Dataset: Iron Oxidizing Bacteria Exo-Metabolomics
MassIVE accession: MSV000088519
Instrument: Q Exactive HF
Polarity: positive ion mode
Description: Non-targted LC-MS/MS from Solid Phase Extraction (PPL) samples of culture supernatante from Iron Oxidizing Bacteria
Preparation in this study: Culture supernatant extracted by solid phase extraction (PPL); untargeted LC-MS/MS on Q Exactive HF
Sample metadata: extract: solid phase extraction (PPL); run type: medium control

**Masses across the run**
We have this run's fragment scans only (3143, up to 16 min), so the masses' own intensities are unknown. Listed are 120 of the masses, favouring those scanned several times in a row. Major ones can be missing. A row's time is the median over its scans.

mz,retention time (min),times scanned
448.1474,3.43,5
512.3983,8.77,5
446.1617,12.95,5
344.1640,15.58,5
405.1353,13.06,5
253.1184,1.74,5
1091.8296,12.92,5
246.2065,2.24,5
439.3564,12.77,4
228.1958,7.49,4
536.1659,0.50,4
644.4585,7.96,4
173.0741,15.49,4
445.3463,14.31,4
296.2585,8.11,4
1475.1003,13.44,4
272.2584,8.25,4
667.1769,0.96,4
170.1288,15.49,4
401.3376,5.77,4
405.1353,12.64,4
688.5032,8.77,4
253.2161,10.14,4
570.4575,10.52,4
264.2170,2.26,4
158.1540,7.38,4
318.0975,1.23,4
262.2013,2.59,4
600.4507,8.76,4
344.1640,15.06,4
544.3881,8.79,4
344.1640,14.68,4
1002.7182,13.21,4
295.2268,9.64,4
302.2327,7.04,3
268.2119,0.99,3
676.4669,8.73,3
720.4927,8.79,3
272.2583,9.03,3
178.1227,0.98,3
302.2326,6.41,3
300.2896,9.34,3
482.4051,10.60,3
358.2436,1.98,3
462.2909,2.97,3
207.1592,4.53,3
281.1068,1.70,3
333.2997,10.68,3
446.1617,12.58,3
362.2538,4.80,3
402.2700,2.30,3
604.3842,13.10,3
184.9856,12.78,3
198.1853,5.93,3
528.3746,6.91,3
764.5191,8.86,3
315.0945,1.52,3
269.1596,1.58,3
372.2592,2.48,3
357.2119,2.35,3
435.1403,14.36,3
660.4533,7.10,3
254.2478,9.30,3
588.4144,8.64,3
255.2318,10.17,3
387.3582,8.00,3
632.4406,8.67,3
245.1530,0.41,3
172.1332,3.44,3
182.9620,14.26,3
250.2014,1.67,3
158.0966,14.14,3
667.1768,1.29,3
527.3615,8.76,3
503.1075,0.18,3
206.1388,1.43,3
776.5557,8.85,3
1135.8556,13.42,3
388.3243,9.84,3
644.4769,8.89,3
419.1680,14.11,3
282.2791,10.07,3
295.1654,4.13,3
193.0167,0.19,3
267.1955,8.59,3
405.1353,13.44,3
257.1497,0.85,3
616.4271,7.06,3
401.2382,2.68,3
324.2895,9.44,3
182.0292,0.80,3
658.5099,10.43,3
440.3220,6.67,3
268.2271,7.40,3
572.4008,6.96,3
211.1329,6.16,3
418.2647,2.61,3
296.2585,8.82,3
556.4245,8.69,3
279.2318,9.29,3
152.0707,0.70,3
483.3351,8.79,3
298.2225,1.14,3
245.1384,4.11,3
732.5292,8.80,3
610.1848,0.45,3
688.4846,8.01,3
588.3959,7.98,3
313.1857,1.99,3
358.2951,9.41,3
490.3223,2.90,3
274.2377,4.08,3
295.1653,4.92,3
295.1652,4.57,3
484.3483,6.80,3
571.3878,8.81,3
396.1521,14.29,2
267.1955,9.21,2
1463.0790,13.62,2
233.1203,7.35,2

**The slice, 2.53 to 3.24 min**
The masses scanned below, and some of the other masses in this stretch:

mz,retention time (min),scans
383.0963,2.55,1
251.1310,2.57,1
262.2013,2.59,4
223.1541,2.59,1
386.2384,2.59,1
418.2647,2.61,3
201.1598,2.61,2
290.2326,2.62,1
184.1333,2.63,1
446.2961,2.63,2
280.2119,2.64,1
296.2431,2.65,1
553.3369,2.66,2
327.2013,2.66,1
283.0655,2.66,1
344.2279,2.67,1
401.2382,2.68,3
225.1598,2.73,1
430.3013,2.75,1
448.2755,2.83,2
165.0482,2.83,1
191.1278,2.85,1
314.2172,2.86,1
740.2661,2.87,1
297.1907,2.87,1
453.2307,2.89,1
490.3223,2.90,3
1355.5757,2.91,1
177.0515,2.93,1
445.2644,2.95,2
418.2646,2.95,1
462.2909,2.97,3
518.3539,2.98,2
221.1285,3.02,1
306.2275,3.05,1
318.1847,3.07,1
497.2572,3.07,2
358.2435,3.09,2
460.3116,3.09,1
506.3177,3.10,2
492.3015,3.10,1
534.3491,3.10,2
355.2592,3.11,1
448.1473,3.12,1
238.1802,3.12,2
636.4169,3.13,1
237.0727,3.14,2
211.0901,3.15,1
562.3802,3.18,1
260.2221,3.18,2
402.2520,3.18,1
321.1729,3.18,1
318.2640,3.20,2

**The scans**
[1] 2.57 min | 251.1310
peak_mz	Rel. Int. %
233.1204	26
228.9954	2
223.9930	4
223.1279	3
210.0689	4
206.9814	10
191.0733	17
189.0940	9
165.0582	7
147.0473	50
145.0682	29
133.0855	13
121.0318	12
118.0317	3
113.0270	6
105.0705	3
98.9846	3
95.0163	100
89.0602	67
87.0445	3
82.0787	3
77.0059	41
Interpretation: Neutral losses: H2O to 233.1204. Fragments with one fitting formula: 89.0602 C4H9O2+. Often a marker: 89.0602 (polyethylene glycol unit); isomers are possible.

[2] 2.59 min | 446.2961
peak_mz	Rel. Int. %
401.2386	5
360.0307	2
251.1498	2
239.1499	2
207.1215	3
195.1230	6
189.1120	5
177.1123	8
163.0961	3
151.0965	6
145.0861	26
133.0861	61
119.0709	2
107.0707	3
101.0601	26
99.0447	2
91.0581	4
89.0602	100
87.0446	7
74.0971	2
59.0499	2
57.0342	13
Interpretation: Ion C19H44NO10+, likely [M+NH4]+ of C19H40O10; structure open.
Annotated peaks:
m/z 401.2386 C17H37O10+ (C2H7N lost)
m/z 195.1230 C8H19O5+
m/z 189.1120 C9H17O4+
m/z 177.1123 C8H17O4+
m/z 151.0965 C6H15O4+
m/z 145.0861 C7H13O3+
m/z 133.0861 C6H13O3+
m/z 101.0601 C5H9O2+
m/z 89.0602 C4H9O2+
m/z 87.0446 C4H7O2+
m/z 57.0342 C3H5O+

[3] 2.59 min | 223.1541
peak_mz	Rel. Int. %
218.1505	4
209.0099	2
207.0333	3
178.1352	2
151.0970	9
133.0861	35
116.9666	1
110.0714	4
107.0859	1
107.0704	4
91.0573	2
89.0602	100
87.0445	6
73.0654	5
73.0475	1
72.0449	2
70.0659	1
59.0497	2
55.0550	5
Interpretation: Ion C10H23O5+, likely [M+H]+ of C10H22O5; structure open.
Annotated peaks:
m/z 151.0970 C6H15O4+ (C4H8O lost)
m/z 133.0861 C6H13O3+ (C4H10O2 lost)
m/z 89.0602 C4H9O2+
m/z 87.0445 C4H7O2+
m/z 73.0654 C4H9O+
m/z 55.0550 C4H7+

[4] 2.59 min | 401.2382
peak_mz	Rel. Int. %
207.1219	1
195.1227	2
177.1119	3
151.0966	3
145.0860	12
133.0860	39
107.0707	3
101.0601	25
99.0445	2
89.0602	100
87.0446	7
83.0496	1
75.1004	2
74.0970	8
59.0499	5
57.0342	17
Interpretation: Ion C17H37O10+, likely [M+H]+ of C17H36O10; structure open.
Ranked candidates for C17H36O10 [M+H]+:
OCCOCCOCCOCCOCC(O)COCCOCCOCCO (in silico) (0.08)
OCCOCCOCCOCCOCC(CO)OCCOCCOCCO (in silico) (0.03)
not listed (0.89)
Annotated peaks:
m/z 145.0860 C7H13O3+
m/z 133.0860 C6H13O3+
m/z 101.0601 C5H9O2+
m/z 89.0602 C4H9O2+
m/z 87.0446 C4H7O2+
m/z 59.0499 C3H7O+
m/z 57.0342 C3H5O+

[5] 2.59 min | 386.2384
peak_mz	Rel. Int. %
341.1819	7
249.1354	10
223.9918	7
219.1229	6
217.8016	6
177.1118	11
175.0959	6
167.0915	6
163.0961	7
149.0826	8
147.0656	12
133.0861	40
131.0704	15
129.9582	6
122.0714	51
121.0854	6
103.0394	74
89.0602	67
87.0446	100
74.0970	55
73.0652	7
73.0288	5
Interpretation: Best ion formula, uncertain: C16H36NO9+.
Annotated peaks:
m/z 341.1819 C14H29O9+ (C2H7N lost)
m/z 177.1118 C8H17O4+
m/z 167.0915 C6H15O5+
m/z 163.0961 C7H15O4+
m/z 147.0656 C6H11O4+
m/z 133.0861 C6H13O3+
m/z 131.0704 C6H11O3+
m/z 121.0854 C5H13O3+
m/z 103.0394 C4H7O3+
m/z 89.0602 C4H9O2+
m/z 87.0446 C4H7O2+
m/z 73.0652 C4H9O+
m/z 73.0288 C3H5O2+

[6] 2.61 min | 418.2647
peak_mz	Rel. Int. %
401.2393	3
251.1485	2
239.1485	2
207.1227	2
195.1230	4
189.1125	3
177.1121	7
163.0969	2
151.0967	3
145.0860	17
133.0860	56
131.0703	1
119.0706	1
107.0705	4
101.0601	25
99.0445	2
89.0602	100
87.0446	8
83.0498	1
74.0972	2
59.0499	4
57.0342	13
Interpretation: Elutes with scan 4, and the two masses fit one molecule, C17H36O10, as [M+H]+ there and [M+NH4]+ here. The ion is then C17H40NO10+.
Ranked candidates for C17H36O10 [M+NH4]+:
OCCOCCOCCOCCOCCOCC(O)COCCOCCO (in silico) (0.08)
OCCOCCOCCOCCOCC(O)COCCOCCOCCO (in silico) (0.07)
not listed (0.85)
Annotated peaks:
m/z 195.1230 C8H19O5+
m/z 177.1121 C8H17O4+
m/z 145.0860 C7H13O3+
m/z 133.0860 C6H13O3+
m/z 107.0705 C4H11O3+
m/z 101.0601 C5H9O2+
m/z 89.0602 C4H9O2+
m/z 87.0446 C4H7O2+
m/z 57.0342 C3H5O+

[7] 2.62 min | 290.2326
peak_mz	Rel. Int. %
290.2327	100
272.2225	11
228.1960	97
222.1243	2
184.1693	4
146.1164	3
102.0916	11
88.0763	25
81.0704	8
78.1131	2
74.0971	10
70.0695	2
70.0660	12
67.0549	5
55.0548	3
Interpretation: Ion formula C15H32NO4+; adduct and structure open.
Annotated peaks:
m/z 290.2327 precursor
m/z 272.2225 C15H30NO3+ (H2O lost)
m/z 228.1960 C13H26NO2+ (C2H6O2 lost)
m/z 102.0916 C5H12NO+
m/z 88.0763 C4H10NO+
m/z 81.0704 C6H9+
m/z 74.0971 C4H12N+
m/z 70.0660 C4H8N+
m/z 67.0549 C5H7+

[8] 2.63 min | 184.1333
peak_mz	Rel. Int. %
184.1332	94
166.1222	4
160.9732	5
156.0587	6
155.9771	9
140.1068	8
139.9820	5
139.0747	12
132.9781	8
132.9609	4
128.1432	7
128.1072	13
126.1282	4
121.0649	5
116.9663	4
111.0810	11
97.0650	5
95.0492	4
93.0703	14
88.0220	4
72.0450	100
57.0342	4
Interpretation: Ion C10H18NO2+, likely [M+H]+ of C10H17NO2; structure open.
Annotated peaks:
m/z 184.1332 precursor
m/z 166.1222 C10H16NO+ (H2O lost)
m/z 140.1068 C8H14NO+ (C2H4O lost)
m/z 128.1432 C8H18N+ (C2O2 lost)
m/z 128.1072 C7H14NO+ (C3H4O lost)
m/z 126.1282 C8H16N+ (C2H2O2 lost)
m/z 121.0649 C8H9O+
m/z 111.0810 C7H11O+ (C3H7NO lost)
m/z 97.0650 C6H9O+ (C4H9NO lost)
m/z 93.0703 C7H9+ (C3H9NO2 lost)
m/z 72.0450 C3H6NO+

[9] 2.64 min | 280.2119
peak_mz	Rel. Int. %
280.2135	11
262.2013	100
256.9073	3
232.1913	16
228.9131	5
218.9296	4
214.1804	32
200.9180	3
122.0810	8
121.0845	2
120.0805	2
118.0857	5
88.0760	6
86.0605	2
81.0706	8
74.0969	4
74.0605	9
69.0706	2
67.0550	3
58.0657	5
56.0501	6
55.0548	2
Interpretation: Best ion formula, uncertain: C13H30NO5+.
Annotated peaks:
m/z 280.2135 precursor
m/z 262.2013 C13H28NO4+ (H2O lost)
m/z 232.1913 C12H26NO3+ (CH4O2 lost)
m/z 214.1804 C12H24NO2+
m/z 122.0810 C4H12NO3+
m/z 118.0857 C5H12NO2+
m/z 88.0760 C4H10NO+
m/z 81.0706 C6H9+
m/z 74.0605 C3H8NO+
m/z 58.0657 C3H8N+
m/z 56.0501 C3H6N+

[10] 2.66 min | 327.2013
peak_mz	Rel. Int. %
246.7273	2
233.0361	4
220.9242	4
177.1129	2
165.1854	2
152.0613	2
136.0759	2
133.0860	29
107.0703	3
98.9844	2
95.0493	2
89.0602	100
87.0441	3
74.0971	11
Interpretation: Likely heptaethylene glycol, OCCOCCOCCOCCOCCOCCOCCO (C14H30O8, [M+H]+).
Ranked candidates for C14H30O8 [M+H]+:
heptaethylene glycol, OCCOCCOCCOCCOCCOCCOCCO (0.84)
not listed (0.16)
Annotated peaks:
m/z 133.0860 C6H13O3+ (*CCOCCOCCO)
m/z 89.0602 C4H9O2+ (*CCOCCO)

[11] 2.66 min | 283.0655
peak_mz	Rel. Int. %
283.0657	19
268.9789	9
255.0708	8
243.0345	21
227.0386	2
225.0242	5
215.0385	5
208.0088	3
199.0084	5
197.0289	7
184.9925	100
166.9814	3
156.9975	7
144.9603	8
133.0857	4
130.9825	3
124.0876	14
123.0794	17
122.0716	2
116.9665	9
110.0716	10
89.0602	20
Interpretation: Fragments with one fitting formula: 89.0602 C4H9O2+. Often a marker: 89.0602 (polyethylene glycol unit); isomers are possible.

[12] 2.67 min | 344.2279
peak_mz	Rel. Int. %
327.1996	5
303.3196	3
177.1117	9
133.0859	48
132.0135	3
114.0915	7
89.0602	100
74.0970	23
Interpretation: Appears at about the same time as scan 10, and together they fit one molecule, C14H30O8, as [M+H]+ there and [M+NH4]+ here. The ion is then C14H34NO8+.
Annotated peaks:
m/z 133.0859 C6H13O3+
m/z 89.0602 C4H9O2+

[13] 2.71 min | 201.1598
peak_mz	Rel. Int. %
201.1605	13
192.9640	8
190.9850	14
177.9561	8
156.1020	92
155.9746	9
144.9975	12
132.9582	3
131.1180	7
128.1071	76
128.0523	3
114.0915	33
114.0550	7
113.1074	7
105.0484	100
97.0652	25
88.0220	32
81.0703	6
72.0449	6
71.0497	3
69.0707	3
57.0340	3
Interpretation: Comes out with scan 8, and together they fit one molecule, C10H17NO2, as [M+H]+ there and [M+NH4]+ here. The ion is then C10H21N2O2+.
Annotated peaks:
m/z 201.1605 precursor
m/z 156.1020 C8H14NO2+ (C2H7N lost)
m/z 131.1180 C6H15N2O+ (C4H6O lost)
m/z 128.1071 C7H14NO+ (C3H7NO lost)
m/z 114.0915 C6H12NO+ (C4H9NO lost)
m/z 114.0550 C5H8NO2+ (C5H13N lost)
m/z 113.1074 C6H13N2+ (C4H8O2 lost)
m/z 97.0652 C6H9O+
m/z 81.0703 C6H9+
m/z 72.0449 C3H6NO+

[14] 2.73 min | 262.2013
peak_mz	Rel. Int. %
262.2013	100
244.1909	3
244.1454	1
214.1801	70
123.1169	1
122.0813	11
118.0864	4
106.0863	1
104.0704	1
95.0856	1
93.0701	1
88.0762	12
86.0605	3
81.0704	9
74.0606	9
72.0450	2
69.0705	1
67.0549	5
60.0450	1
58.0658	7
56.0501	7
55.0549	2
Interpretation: Ion formula C13H28NO4+; adduct and structure open.
Annotated peaks:
m/z 262.2013 precursor
m/z 244.1909 C13H26NO3+ (H2O lost)
m/z 214.1801 C12H24NO2+ (CH4O2 lost)
m/z 122.0813 C4H12NO3+
m/z 118.0864 C5H12NO2+
m/z 88.0762 C4H10NO+
m/z 81.0704 C6H9+
m/z 74.0606 C3H8NO+
m/z 67.0549 C5H7+
m/z 58.0658 C3H8N+
m/z 56.0501 C3H6N+

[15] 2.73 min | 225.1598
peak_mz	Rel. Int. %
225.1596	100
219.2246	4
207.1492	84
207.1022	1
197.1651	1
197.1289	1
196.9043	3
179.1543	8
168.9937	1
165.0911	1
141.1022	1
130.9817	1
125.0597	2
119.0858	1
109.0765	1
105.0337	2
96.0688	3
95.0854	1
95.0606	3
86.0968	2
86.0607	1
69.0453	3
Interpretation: Ion C12H21N2O2+, likely [M+H]+ of C12H20N2O2; structure open.
Ranked candidates for C12H20N2O2 [M+H]+:
8-(1-methylimidazol-2-yl)octanoic acid, Cn1ccnc1CCCCCCCC(=O)O (0.15)
not listed (0.85)
Annotated peaks:
m/z 225.1596 precursor
m/z 207.1492 C12H19N2O+ (H2O lost)
m/z 179.1543 C11H19N2+ (CH2O2 lost)

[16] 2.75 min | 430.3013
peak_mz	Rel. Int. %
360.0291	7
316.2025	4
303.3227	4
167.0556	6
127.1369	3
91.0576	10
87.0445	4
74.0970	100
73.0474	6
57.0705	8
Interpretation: Fragments with one fitting formula: 74.0970 C4H12N+, 57.0705 C4H9+.

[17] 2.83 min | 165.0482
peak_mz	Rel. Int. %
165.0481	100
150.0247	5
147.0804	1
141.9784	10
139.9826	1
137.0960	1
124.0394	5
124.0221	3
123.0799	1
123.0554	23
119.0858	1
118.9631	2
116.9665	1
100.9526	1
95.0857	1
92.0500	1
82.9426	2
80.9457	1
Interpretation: Unknown.

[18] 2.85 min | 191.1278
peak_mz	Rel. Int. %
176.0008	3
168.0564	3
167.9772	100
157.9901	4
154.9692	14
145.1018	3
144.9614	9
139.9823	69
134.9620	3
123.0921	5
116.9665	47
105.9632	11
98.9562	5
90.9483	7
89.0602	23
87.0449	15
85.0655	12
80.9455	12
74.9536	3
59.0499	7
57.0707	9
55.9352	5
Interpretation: Best ion formula, uncertain: C9H19O4+. This spectrum alone may not be enough to confirm it. Some main peaks are unassigned, so the spectrum may be mixed.

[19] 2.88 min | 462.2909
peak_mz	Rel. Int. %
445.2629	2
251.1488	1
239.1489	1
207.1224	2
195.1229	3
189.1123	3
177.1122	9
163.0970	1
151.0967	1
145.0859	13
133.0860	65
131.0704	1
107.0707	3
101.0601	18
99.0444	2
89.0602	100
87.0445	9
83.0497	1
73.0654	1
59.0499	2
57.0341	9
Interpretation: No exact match. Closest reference: undecaethylene glycol, OCCOCCOCCOCCOCCOCCOCCOCCOCCOCCOCCO ([M+NH4]+ 520.3328), shifted by -58.0419 (-C3H6O). Formula C19H40O11, [M+NH4]+. The scaffold is a hypothesis.
Annotated peaks:
m/z 177.1122 C8H17O4+
m/z 163.0970 C7H15O4+
m/z 133.0860 C6H13O3+
m/z 131.0704 C6H11O3+
m/z 89.0602 C4H9O2+
m/z 87.0445 C4H7O2+
m/z 73.0654 C4H9O+

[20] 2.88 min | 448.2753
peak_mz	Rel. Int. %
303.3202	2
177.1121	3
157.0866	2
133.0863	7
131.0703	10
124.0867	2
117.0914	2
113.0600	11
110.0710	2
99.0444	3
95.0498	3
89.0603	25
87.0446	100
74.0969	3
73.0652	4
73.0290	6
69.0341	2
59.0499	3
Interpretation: Best ion formula, uncertain: C18H42NO11+.
Annotated peaks:
m/z 133.0863 C6H13O3+
m/z 131.0703 C6H11O3+
m/z 113.0600 C6H9O2+
m/z 89.0603 C4H9O2+
m/z 87.0446 C4H7O2+
m/z 73.0290 C3H5O2+

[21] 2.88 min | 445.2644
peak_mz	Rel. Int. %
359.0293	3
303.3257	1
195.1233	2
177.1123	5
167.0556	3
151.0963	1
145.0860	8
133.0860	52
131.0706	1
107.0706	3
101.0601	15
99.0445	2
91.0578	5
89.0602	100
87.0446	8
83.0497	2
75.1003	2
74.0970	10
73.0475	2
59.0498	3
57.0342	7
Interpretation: Comes out with scan 19, and together they fit one molecule, C19H40O11, as [M+NH4]+ there and [M+H]+ here. The ion is then C19H41O11+.
Annotated peaks:
m/z 177.1123 C8H17O4+
m/z 145.0860 C7H13O3+
m/z 133.0860 C6H13O3+
m/z 101.0601 C5H9O2+
m/z 89.0602 C4H9O2+
m/z 87.0446 C4H7O2+
m/z 57.0342 C3H5O+

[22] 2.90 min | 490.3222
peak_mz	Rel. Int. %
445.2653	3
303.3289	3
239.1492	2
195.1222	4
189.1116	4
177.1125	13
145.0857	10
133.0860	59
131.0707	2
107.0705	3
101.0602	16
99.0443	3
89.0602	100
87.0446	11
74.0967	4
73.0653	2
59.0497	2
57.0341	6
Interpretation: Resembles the [M+NH4]+ spectrum of undecaethylene glycol (OCCOCCOCCOCCOCCOCCOCCOCCOCCOCCOCCO, m/z 520.3328); the precursor differs by -CH2O. Formula C21H44O11, [M+NH4]+. The formula is firmer than the structure.
Annotated peaks:
m/z 177.1125 C8H17O4+
m/z 145.0857 C7H13O3+
m/z 133.0860 C6H13O3+
m/z 131.0707 C6H11O3+
m/z 101.0602 C5H9O2+
m/z 89.0602 C4H9O2+
m/z 87.0446 C4H7O2+
m/z 73.0653 C4H9O+
m/z 59.0497 C3H7O+
m/z 57.0341 C3H5O+

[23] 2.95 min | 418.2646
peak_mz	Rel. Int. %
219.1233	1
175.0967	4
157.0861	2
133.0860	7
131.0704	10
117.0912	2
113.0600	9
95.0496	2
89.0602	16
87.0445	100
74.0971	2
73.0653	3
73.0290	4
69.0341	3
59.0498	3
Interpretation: Best ion formula, uncertain: C17H40NO10+.
Annotated peaks:
m/z 133.0860 C6H13O3+
m/z 131.0704 C6H11O3+
m/z 113.0600 C6H9O2+
m/z 89.0602 C4H9O2+
m/z 87.0445 C4H7O2+

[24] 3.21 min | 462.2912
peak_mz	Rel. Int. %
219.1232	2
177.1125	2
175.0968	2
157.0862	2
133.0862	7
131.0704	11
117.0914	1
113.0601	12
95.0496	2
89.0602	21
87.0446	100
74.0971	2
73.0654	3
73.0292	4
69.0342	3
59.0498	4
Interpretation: Ion C19H44NO11+, likely [M+NH4]+ of C19H40O11; structure open.
Ranked candidates for C19H40O11 [M+NH4]+:
COC(O)COCCOCCOCCOCCOCCOCCOCCOCCO (0.18)
OCCOCCOCCOCCOCCOCCOCCOCCOCCOCO (0.05)
not listed (0.77)
Annotated peaks:
m/z 133.0862 C6H13O3+
m/z 131.0704 C6H11O3+
m/z 113.0601 C6H9O2+
m/z 89.0602 C4H9O2+
m/z 87.0446 C4H7O2+
m/z 73.0292 C3H5O2+
m/z 59.0498 C3H7O+

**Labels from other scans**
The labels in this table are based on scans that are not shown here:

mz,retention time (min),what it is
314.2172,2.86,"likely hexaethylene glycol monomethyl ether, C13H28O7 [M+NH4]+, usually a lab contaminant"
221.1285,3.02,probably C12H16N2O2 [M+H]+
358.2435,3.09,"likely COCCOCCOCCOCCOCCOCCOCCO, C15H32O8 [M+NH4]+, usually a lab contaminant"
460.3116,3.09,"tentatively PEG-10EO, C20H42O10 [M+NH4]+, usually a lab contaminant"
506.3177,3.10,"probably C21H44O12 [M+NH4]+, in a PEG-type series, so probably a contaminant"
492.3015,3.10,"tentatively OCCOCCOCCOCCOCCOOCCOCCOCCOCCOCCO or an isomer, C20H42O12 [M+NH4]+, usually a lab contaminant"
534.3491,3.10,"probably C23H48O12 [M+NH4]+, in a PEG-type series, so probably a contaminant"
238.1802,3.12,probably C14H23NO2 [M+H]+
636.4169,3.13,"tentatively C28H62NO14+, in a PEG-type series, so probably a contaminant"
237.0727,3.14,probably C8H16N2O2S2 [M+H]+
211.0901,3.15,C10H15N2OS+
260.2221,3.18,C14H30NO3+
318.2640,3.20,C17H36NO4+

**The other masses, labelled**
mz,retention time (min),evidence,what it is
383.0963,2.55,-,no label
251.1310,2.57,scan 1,no label
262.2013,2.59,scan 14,C13H28NO4+
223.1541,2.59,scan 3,probably C10H22O5 [M+H]+
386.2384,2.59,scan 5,tentatively C16H36NO9+
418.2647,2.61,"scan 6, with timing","probably [M+NH4]+ of the molecule that gives 401.2382 (C17H36O10), in a PEG-type series, so probably a contaminant"
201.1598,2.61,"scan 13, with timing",probably [M+NH4]+ of the molecule that gives 184.1333 (C10H17NO2)
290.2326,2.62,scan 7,C15H32NO4+
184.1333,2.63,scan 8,probably C10H17NO2 [M+H]+
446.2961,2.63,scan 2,"probably C19H40O10 [M+NH4]+, in a PEG-type series, so probably a contaminant"
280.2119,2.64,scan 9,tentatively C13H30NO5+
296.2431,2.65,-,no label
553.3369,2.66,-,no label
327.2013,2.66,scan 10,"likely heptaethylene glycol, C14H30O8 [M+H]+, usually a lab contaminant"
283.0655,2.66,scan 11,no label
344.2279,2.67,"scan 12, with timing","probably [M+NH4]+ of the molecule that gives 327.2013 (likely heptaethylene glycol), usually a lab contaminant"
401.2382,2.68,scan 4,"probably C17H36O10 [M+H]+, in a PEG-type series, so probably a contaminant"
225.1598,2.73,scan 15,probably C12H20N2O2 [M+H]+
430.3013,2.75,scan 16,no label
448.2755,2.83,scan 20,"tentatively C18H42NO11+, in a PEG-type series, so probably a contaminant"
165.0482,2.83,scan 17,no label
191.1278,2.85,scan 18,"tentatively C9H19O4+ (the spectrum may be mixed), in a PEG-type series, so probably a contaminant"
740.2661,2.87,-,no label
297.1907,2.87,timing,"probably [M+H]+ of the molecule that gives 314.2172 (likely hexaethylene glycol monomethyl ether), usually a lab contaminant"
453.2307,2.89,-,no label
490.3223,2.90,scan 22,"probably C21H44O11 [M+NH4]+, in a PEG-type series, so probably a contaminant"
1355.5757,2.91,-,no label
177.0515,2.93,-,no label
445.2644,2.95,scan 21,"probably C19H40O11 [M+H]+, in a PEG-type series, so probably a contaminant"
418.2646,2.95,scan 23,"tentatively C17H40NO10+, in a PEG-type series, so probably a contaminant"
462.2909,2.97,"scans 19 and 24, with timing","probably [M+NH4]+ of the molecule that gives 445.2644 (C19H40O11), in a PEG-type series, so probably a contaminant"
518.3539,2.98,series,"likely an ethoxylated polymer, one of a series 44.026 Da apart in neutral mass"
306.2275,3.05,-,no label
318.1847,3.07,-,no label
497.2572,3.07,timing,"probably [M+Na]+ of the molecule that gives 492.3015 (tentatively OCCOCCOCCOCCOCCOOCCOCCOCCOCCOCCO or an isomer), usually a lab contaminant"
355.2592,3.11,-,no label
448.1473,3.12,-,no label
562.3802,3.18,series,"likely an ethoxylated polymer, one of a series 44.026 Da apart in neutral mass"
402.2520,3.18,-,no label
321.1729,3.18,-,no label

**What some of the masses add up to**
- At 2.63 min, 2 masses probably come from one molecule, C10H17NO2: 184.1333 [M+H]+ and 201.1598 [M+NH4]+.
- At 2.66 min, 2 masses probably come from one molecule, likely heptaethylene glycol (C14H30O8), usually a lab contaminant: 327.2013 [M+H]+ and 344.2279 [M+NH4]+.
- At 2.68 min, 2 masses probably come from one molecule, C17H36O10, in a PEG-type series, so probably a contaminant: 401.2382 [M+H]+ and 418.2647 [M+NH4]+.
- At 2.86 min, 2 masses probably come from one molecule, likely hexaethylene glycol monomethyl ether (C13H28O7), usually a lab contaminant: 314.2172 [M+NH4]+ and 297.1907 [M+H]+.
- At 2.95 min, 2 masses probably come from one molecule, C19H40O11, in a PEG-type series, so probably a contaminant: 445.2644 [M+H]+ and 462.2909 [M+NH4]+.
- At 3.10 min, 2 masses probably come from one molecule, tentatively OCCOCCOCCOCCOCCOOCCOCCOCCOCCOCCO or an isomer (C20H42O12), usually a lab contaminant: 492.3015 [M+NH4]+ and 497.2572 [M+Na]+.